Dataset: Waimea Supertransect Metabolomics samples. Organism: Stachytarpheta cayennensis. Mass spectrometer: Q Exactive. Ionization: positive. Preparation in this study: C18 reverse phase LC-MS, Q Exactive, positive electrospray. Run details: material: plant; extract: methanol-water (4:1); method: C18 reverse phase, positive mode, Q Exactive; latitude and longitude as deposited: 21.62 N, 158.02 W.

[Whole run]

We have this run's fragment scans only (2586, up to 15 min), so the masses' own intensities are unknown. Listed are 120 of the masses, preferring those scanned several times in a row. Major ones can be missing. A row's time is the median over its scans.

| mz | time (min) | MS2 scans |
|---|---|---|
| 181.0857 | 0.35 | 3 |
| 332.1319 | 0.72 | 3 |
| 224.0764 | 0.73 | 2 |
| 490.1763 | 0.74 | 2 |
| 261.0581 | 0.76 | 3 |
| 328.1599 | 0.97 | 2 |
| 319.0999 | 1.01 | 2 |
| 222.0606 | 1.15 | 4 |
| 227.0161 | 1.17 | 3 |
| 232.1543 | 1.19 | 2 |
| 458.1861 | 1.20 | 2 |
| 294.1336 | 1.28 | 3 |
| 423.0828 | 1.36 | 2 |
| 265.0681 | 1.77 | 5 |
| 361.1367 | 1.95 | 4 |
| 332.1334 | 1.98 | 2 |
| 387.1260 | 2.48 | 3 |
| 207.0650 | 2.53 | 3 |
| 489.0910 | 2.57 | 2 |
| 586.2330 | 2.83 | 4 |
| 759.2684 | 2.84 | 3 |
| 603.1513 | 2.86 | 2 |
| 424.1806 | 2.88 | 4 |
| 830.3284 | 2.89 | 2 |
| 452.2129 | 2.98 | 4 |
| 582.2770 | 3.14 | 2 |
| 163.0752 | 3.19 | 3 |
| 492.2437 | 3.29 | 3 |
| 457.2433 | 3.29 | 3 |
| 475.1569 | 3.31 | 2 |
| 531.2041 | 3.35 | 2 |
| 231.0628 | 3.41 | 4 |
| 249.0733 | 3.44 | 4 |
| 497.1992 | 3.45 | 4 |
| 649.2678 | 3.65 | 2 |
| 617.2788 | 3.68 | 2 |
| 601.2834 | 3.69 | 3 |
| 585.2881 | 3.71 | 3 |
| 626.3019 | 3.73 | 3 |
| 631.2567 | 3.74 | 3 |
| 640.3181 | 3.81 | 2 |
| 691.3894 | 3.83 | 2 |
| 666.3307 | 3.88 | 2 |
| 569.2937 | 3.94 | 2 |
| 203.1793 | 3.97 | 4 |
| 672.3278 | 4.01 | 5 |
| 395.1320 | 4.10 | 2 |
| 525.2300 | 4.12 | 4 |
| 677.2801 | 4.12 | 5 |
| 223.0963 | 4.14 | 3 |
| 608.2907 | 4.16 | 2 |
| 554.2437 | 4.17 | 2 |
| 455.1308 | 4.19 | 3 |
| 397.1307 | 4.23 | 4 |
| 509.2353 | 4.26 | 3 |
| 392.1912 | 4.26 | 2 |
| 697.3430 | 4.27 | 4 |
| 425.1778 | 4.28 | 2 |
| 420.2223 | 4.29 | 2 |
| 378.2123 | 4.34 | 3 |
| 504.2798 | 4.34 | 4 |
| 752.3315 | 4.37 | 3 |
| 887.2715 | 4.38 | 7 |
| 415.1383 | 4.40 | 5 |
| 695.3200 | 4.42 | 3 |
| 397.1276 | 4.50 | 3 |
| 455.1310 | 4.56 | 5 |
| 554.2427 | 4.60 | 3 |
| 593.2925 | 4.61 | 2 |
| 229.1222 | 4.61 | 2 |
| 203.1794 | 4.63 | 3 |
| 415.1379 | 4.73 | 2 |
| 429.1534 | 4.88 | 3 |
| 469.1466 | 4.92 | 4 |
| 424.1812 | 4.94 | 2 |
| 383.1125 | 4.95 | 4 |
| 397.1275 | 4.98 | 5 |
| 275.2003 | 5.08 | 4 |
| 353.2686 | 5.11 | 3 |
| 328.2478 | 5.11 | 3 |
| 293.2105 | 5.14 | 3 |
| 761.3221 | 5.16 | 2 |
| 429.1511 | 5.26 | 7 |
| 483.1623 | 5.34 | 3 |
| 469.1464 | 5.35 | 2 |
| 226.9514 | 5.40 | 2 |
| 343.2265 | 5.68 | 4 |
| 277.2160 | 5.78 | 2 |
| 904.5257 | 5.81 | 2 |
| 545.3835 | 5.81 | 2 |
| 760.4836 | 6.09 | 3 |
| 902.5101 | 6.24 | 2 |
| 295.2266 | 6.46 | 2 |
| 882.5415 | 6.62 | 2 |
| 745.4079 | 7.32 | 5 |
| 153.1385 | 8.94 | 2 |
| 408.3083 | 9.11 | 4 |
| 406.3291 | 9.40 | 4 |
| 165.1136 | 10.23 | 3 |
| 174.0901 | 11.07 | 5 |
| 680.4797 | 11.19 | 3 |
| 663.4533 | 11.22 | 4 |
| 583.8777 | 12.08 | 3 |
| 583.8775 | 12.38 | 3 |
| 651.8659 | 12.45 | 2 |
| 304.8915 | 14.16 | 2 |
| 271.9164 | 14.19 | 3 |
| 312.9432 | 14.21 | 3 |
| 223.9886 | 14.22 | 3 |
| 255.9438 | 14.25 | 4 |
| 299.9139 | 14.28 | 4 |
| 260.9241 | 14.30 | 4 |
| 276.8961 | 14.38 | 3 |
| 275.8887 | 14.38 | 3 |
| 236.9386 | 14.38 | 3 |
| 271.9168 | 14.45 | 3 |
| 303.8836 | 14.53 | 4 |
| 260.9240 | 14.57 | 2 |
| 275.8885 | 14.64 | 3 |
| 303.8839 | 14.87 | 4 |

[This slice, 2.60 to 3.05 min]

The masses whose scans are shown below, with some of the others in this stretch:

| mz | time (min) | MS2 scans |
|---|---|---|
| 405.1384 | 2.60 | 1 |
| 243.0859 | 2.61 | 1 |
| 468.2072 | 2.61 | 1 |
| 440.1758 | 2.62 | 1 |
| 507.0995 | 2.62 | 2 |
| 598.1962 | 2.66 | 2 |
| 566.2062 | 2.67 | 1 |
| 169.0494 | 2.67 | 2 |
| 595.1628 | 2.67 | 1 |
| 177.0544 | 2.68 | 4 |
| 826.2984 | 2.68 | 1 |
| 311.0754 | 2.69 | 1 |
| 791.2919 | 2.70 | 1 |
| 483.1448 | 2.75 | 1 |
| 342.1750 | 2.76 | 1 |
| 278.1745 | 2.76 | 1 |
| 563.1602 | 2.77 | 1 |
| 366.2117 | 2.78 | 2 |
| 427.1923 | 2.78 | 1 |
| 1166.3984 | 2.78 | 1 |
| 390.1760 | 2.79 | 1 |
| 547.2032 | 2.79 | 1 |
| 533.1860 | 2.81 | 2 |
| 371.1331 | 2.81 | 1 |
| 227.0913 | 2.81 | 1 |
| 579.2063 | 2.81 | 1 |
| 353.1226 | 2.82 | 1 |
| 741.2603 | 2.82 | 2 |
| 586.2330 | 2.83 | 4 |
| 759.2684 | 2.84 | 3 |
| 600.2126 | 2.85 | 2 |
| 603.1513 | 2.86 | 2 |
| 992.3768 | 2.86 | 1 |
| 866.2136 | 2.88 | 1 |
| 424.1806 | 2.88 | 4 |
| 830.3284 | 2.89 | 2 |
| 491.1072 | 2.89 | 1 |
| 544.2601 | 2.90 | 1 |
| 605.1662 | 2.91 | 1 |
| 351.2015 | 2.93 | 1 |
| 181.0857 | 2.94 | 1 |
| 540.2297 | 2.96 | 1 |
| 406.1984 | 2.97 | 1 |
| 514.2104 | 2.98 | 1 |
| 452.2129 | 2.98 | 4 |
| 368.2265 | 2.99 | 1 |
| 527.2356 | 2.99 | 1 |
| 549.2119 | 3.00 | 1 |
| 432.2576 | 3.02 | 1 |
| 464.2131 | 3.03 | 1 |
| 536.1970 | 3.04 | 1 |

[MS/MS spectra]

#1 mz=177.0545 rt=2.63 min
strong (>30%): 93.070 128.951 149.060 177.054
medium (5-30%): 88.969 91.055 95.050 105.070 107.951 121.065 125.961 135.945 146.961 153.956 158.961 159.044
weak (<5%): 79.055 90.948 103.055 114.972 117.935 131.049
Tentative composition C10H9O3+. (p = 0.72).
Peak formulas, by exact mass: 91.055 C7H7+; 93.070 C7H9+; 95.050 C6H7O+; 103.055 C8H7+; 105.070 C8H9+; 121.065 C8H9O+; 131.049 C9H7O+; 149.060 C9H9O2+; 159.044 C10H7O2+; 177.054 C10H9O3+ (precursor)

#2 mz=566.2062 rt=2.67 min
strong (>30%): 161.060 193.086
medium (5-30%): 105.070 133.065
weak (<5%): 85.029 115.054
Likely formula C23H32O15 ([M+NH4]+, ion C23H36NO15+). (p = 0.99).
Peak formulas, by exact mass: 105.070 C8H9+; 133.065 C9H9O+; 161.060 C10H9O2+; 193.086 C11H13O3+

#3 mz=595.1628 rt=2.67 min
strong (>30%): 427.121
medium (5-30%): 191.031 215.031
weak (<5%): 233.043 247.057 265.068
Likely formula C25H32O15 ([M+Na]+, ion C25H32NaO15+). (p = 0.79).
Peak formulas, by exact mass: 191.031 C8H8NaO4+; 215.031 C10H8NaO4+; 427.121 C17H24NaO11+

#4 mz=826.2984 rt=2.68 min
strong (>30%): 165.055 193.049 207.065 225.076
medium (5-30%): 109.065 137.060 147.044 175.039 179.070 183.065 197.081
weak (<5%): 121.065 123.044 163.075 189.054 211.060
Likely formula C34H48O22 ([M+NH4]+, ion C34H52NO22+). (p = 0.90).
Peak formulas, by exact mass: 109.065 C7H9O+; 137.060 C8H9O2+; 147.044 C9H7O2+; 165.055 C9H9O3+; 175.039 C10H7O3+; 179.070 C10H11O3+; 183.065 C9H11O4+; 193.049 C10H9O4+; 197.081 C10H13O4+; 207.065 C11H11O4+; 225.076 C11H13O5+

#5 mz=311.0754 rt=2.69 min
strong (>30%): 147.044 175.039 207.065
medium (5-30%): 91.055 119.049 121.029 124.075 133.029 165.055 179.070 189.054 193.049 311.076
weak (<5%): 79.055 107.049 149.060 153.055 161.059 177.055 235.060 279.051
The ion is C14H15O8+. (p = 0.91).
Peak formulas, by exact mass: 91.055 C7H7+; 119.049 C8H7O+; 121.029 C7H5O2+; 133.029 C8H5O2+; 147.044 C9H7O2+; 149.060 C9H9O2+; 165.055 C9H9O3+; 175.039 C10H7O3+; 179.070 C10H11O3+; 189.054 C11H9O3+; 193.049 C10H9O4+; 207.065 C11H11O4+; 311.076 C14H15O8+ (precursor)

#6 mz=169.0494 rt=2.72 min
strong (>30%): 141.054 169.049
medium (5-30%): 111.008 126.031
[M+H]+ of C8H8O4; a weak lead is 2,6-Dimethoxyquinone, COC1=CC(=O)C=C(OC)C1=O or something close to it. (p = 0.62).
Peak formulas, by exact mass: 111.008 C5H3O3+; 126.031 C6H6O3+•; 141.054 C7H9O3+; 169.049 C8H9O4+ (precursor)
Possible structures for C8H8O4 [M+H]+ (probability): 2,6-Dimethoxyquinone, COC1=CC(=O)C=C(OC)C1=O (0.48); 3-methoxy-6-methylcyclohex-5-ene-1,2,4-trione, COC1C(=O)C=C(C)C(=O)C1=O (0.06); not listed (0.46)

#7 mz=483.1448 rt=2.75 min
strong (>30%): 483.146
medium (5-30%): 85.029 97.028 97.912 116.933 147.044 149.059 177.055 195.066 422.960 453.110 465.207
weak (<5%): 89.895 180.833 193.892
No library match. No formula scored well. By mass alone: 97.028 C5H5O2+, 85.029 C4H5O2+.

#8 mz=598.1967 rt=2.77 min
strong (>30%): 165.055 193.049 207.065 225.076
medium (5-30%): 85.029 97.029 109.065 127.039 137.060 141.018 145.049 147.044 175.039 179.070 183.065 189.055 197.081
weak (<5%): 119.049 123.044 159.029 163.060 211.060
Likely formula C23H32O17 ([M+NH4]+, ion C23H36NO17+). (p = 0.99).
Peak formulas, by exact mass: 85.029 C4H5O2+; 97.029 C5H5O2+; 109.065 C7H9O+; 123.044 C7H7O2+; 127.039 C6H7O3+; 137.060 C8H9O2+; 141.018 C6H5O4+; 145.049 C6H9O4+; 147.044 C9H7O2+; 163.060 C6H11O5+; 165.055 C9H9O3+; 175.039 C10H7O3+; 179.070 C10H11O3+; 183.065 C9H11O4+; 189.055 C11H9O3+; 193.049 C10H9O4+; 197.081 C10H13O4+; 207.065 C11H11O4+; 225.076 C11H13O5+

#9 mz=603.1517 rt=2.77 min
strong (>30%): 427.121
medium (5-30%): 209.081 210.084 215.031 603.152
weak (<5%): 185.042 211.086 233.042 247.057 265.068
Likely formula C23H32O17 ([M+Na]+, ion C23H32NaO17+). A better scan would help confirm this. (p = 0.74).
Peak formulas, by exact mass: 209.081 C11H13O4+; 215.031 C10H8NaO4+; 233.042 C10H10NaO5+; 247.057 C11H12NaO5+; 427.121 C17H24NaO11+; 603.152 C23H32NaO17+ (precursor)

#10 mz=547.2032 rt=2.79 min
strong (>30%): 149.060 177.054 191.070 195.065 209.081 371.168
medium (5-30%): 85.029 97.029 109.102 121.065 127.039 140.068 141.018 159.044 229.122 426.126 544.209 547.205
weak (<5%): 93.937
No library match. Formula candidates: C25H31N4O10+ 0.14. By mass alone: 127.039 C6H7O3+, 121.065 C8H9O+, 97.029 C5H5O2+.

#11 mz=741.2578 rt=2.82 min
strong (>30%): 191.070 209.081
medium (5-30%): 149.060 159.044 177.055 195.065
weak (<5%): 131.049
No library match. Formula candidates: C34H45O18+ 0.54. If right, neutral C34H44O18, [M+H]+. If C34H45O18+: fragment formulas: 209.081 C11H13O4+, 195.065 C10H11O4+, 191.070 C11H11O3+, 177.055 C10H9O3+, 159.044 C10H7O2+, 149.060 C9H9O2+.

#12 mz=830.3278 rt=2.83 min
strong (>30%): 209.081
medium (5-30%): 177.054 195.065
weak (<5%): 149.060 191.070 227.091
Likely formula C17H26O11 ([2M+NH4]+, ion C34H56NO22+). This ion alone may not settle the call. (p = 0.88).
Peak formulas, by exact mass: 149.060 C9H9O2+; 177.054 C10H9O3+; 195.065 C10H11O4+; 209.081 C11H13O4+

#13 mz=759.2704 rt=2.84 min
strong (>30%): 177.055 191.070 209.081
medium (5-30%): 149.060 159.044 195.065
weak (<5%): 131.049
Level 4: C34H46O19 | [M+H]+.
Peak formulas, by exact mass: 149.060 C9H9O2+; 159.044 C10H7O2+; 177.055 C10H9O3+; 191.070 C11H11O3+; 195.065 C10H11O4+; 209.081 C11H13O4+

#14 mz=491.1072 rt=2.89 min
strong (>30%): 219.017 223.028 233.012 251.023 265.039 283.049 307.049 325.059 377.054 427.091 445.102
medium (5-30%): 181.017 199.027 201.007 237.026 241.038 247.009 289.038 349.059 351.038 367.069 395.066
Reads as metal adduct ion. (p = 0.52)

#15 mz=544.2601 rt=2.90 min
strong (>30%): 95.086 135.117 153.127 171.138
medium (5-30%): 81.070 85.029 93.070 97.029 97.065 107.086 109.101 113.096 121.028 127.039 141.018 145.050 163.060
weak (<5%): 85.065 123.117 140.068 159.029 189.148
Likely formula C22H38O14 ([M+NH4]+, ion C22H42NO14+). (p = 0.97).
Peak formulas, by exact mass: 81.070 C6H9+; 85.029 C4H5O2+; 93.070 C7H9+; 95.086 C7H11+; 97.029 C5H5O2+; 97.065 C6H9O+; 107.086 C8H11+; 109.101 C8H13+; 113.096 C7H13O+; 121.028 C7H5O2+; 123.117 C9H15+; 127.039 C6H7O3+; 135.117 C10H15+; 141.018 C6H5O4+; 145.050 C6H9O4+; 153.127 C10H17O+; 159.029 C6H7O5+; 163.060 C6H11O5+; 171.138 C10H19O2+; 189.148 C10H21O3+

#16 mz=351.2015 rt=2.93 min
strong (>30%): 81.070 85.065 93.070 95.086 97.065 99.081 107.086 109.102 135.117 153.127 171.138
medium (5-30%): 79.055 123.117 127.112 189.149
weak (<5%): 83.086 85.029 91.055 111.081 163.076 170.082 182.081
Tentative composition C16H31O8+. (p = 0.63).
Peak formulas, by exact mass: 79.055 C6H7+; 81.070 C6H9+; 85.029 C4H5O2+; 85.065 C5H9O+; 91.055 C7H7+; 93.070 C7H9+; 95.086 C7H11+; 97.065 C6H9O+; 99.081 C6H11O+; 107.086 C8H11+; 109.102 C8H13+; 111.081 C7H11O+; 123.117 C9H15+; 127.112 C8H15O+; 135.117 C10H15+; 153.127 C10H17O+; 163.076 C10H11O2+; 171.138 C10H19O2+; 189.149 C10H21O3+

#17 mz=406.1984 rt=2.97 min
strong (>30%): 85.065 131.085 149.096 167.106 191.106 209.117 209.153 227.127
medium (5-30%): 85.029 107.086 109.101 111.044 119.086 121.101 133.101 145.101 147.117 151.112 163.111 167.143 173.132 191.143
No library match. No formula scored well. By mass alone: 173.132 C13H17+, 151.112 C10H15O+, 149.096 C10H13O+, 147.117 C11H15+, 145.101 C11H13+, 133.101 C10H13+, 131.085 C10H11+, 121.101 C9H13+, 119.086 C9H11+, 111.044 C6H7O2+, 109.101 C8H13+, 107.086 C8H11+, 85.065 C5H9O+, 85.029 C4H5O2+.

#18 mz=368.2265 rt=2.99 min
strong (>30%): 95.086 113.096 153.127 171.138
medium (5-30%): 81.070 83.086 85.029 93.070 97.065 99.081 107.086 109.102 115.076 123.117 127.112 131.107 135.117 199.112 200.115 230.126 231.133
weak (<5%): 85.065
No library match. Formula candidates: C16H34NO8+ 0.16. By mass alone: 171.138 C10H19O2+, 153.127 C10H17O+, 135.117 C10H15+, 131.107 C7H15O2+, 127.112 C8H15O+, 123.117 C9H15+, 115.076 C6H11O2+, 113.096 C7H13O+, 109.102 C8H13+, 107.086 C8H11+, 99.081 C6H11O+, 97.065 C6H9O+, 95.086 C7H11+, 93.070 C7H9+, 85.029 C4H5O2+, 83.086 C6H11+, 81.070 C6H9+.

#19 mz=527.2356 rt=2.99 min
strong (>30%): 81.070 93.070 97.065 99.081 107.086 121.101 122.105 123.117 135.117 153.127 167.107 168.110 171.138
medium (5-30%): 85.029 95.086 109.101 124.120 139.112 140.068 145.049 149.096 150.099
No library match. No formula scored well. By mass alone: 171.138 C10H19O2+, 153.127 C10H17O+, 149.096 C10H13O+, 139.112 C9H15O+, 135.117 C10H15+, 123.117 C9H15+, 121.101 C9H13+, 109.101 C8H13+, 107.086 C8H11+, 99.081 C6H11O+, 97.065 C6H9O+, 95.086 C7H11+, 93.070 C7H9+, 85.029 C4H5O2+, 81.070 C6H9+.

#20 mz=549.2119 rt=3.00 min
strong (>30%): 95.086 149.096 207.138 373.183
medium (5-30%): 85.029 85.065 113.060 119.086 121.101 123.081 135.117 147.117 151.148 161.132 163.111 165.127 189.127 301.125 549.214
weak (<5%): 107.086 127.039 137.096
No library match. No formula scored well. By mass alone: 161.132 C12H17+, 151.148 C11H19+, 149.096 C10H13O+, 147.117 C11H15+, 135.117 C10H15+, 123.081 C8H11O+, 121.101 C9H13+, 119.086 C9H11+, 113.060 C6H9O2+, 95.086 C7H11+, 85.065 C5H9O+, 85.029 C4H5O2+.

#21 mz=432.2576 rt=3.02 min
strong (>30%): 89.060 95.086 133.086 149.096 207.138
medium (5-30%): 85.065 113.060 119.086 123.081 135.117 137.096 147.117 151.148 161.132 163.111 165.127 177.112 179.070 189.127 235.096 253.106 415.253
Likely formula C21H34O8 ([M+NH4]+, ion C21H38NO8+). (p = 0.77).
Peak formulas, by exact mass: 85.065 C5H9O+; 89.060 C4H9O2+; 95.086 C7H11+; 113.060 C6H9O2+; 119.086 C9H11+; 123.081 C8H11O+; 133.086 C6H13O3+; 135.117 C10H15+; 137.096 C9H13O+; 147.117 C11H15+; 149.096 C10H13O+; 151.148 C11H19+; 161.132 C12H17+; 163.111 C11H15O+; 165.127 C11H17O+; 177.112 C8H17O4+; 179.070 C10H11O3+; 189.127 C13H17O+; 207.138 C13H19O2+; 235.096 C13H15O4+

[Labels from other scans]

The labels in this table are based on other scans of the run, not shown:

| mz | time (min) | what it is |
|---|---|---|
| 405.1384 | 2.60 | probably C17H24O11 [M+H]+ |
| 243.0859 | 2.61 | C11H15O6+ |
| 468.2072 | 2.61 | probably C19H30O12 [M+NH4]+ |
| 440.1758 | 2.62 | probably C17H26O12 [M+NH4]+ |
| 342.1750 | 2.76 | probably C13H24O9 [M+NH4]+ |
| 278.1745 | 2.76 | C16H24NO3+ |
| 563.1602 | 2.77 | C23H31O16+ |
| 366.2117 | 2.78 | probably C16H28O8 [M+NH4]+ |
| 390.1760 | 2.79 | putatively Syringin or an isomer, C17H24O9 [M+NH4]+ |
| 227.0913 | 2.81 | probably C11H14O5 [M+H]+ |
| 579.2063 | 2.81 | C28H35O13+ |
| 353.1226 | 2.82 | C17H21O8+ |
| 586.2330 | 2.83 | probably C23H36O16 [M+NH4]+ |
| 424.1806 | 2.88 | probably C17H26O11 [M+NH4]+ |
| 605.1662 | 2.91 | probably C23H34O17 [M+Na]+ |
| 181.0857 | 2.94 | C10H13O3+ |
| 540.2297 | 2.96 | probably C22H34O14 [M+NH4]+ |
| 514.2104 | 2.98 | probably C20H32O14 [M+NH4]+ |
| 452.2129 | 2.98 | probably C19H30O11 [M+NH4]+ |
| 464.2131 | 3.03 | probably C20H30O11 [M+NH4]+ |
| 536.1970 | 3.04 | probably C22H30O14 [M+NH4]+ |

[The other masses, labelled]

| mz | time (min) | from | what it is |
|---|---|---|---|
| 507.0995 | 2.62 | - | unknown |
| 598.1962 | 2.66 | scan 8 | probably C23H32O17 [M+NH4]+ |
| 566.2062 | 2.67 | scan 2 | probably C23H32O15 [M+NH4]+ |
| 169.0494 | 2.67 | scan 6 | tentatively 2,6-Dimethoxyquinone or an isomer, C8H8O4 [M+H]+ |
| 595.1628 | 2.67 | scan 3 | probably C25H32O15 [M+Na]+ |
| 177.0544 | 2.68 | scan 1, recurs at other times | tentatively C10H9O3+ (perhaps background, or a peak's tail) |
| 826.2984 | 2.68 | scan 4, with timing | probably [2M+NH4]+ of the molecule that gives 405.1384 (C17H24O11) |
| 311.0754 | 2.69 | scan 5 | C14H15O8+ |
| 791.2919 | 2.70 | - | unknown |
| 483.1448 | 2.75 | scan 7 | unknown |
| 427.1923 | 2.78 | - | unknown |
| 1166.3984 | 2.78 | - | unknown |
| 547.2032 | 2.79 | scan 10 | unknown |
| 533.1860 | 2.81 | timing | probably [M+H-2H2O]+ of the molecule that gives 586.2330 (C23H36O16) |
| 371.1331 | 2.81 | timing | probably [M+H-2H2O]+ of the molecule that gives 424.1806 (C17H26O11) |
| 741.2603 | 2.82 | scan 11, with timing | probably [M+H-H2O]+ of the molecule that gives 759.2684 (C34H46O19) |
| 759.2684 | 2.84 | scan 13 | probably C34H46O19 [M+H]+ |
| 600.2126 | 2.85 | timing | probably [M+NH4]+ of the molecule that gives 605.1662 (C23H34O17) |
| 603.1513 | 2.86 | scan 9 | probably C23H32O17 [M+Na]+ |
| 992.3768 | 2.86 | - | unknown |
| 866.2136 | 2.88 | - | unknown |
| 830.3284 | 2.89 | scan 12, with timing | probably [2M+NH4]+ of the molecule that gives 424.1806 (C17H26O11) |
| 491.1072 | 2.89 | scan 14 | probably a metal adduct ion |
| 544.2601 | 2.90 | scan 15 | probably C22H38O14 [M+NH4]+ |
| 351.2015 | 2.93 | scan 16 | tentatively C16H31O8+ |
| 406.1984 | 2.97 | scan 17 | unknown |
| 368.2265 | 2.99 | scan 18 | unknown |
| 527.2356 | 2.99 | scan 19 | unknown |
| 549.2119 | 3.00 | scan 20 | unknown |
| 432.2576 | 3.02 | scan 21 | probably C21H34O8 [M+NH4]+ |

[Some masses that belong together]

- At 2.60 min, 2 masses probably come from one molecule, C17H24O11: 405.1384 [M+H]+ and 826.2984 [2M+NH4]+.
- At 2.83 min, 2 masses probably come from one molecule, C23H36O16: 586.2330 [M+NH4]+ and 533.1860 [M+H-2H2O]+.
- At 2.84 min, 2 masses probably come from one molecule, C34H46O19: 759.2684 [M+H]+ and 741.2603 [M+H-H2O]+.
- At 2.88 min, 3 masses probably come from one molecule, C17H26O11: 424.1806 [M+NH4]+, 371.1331 [M+H-2H2O]+ and 830.3284 [2M+NH4]+.
- At 2.91 min, 2 masses probably come from one molecule, C23H34O17: 605.1662 [M+Na]+ and 600.2126 [M+NH4]+.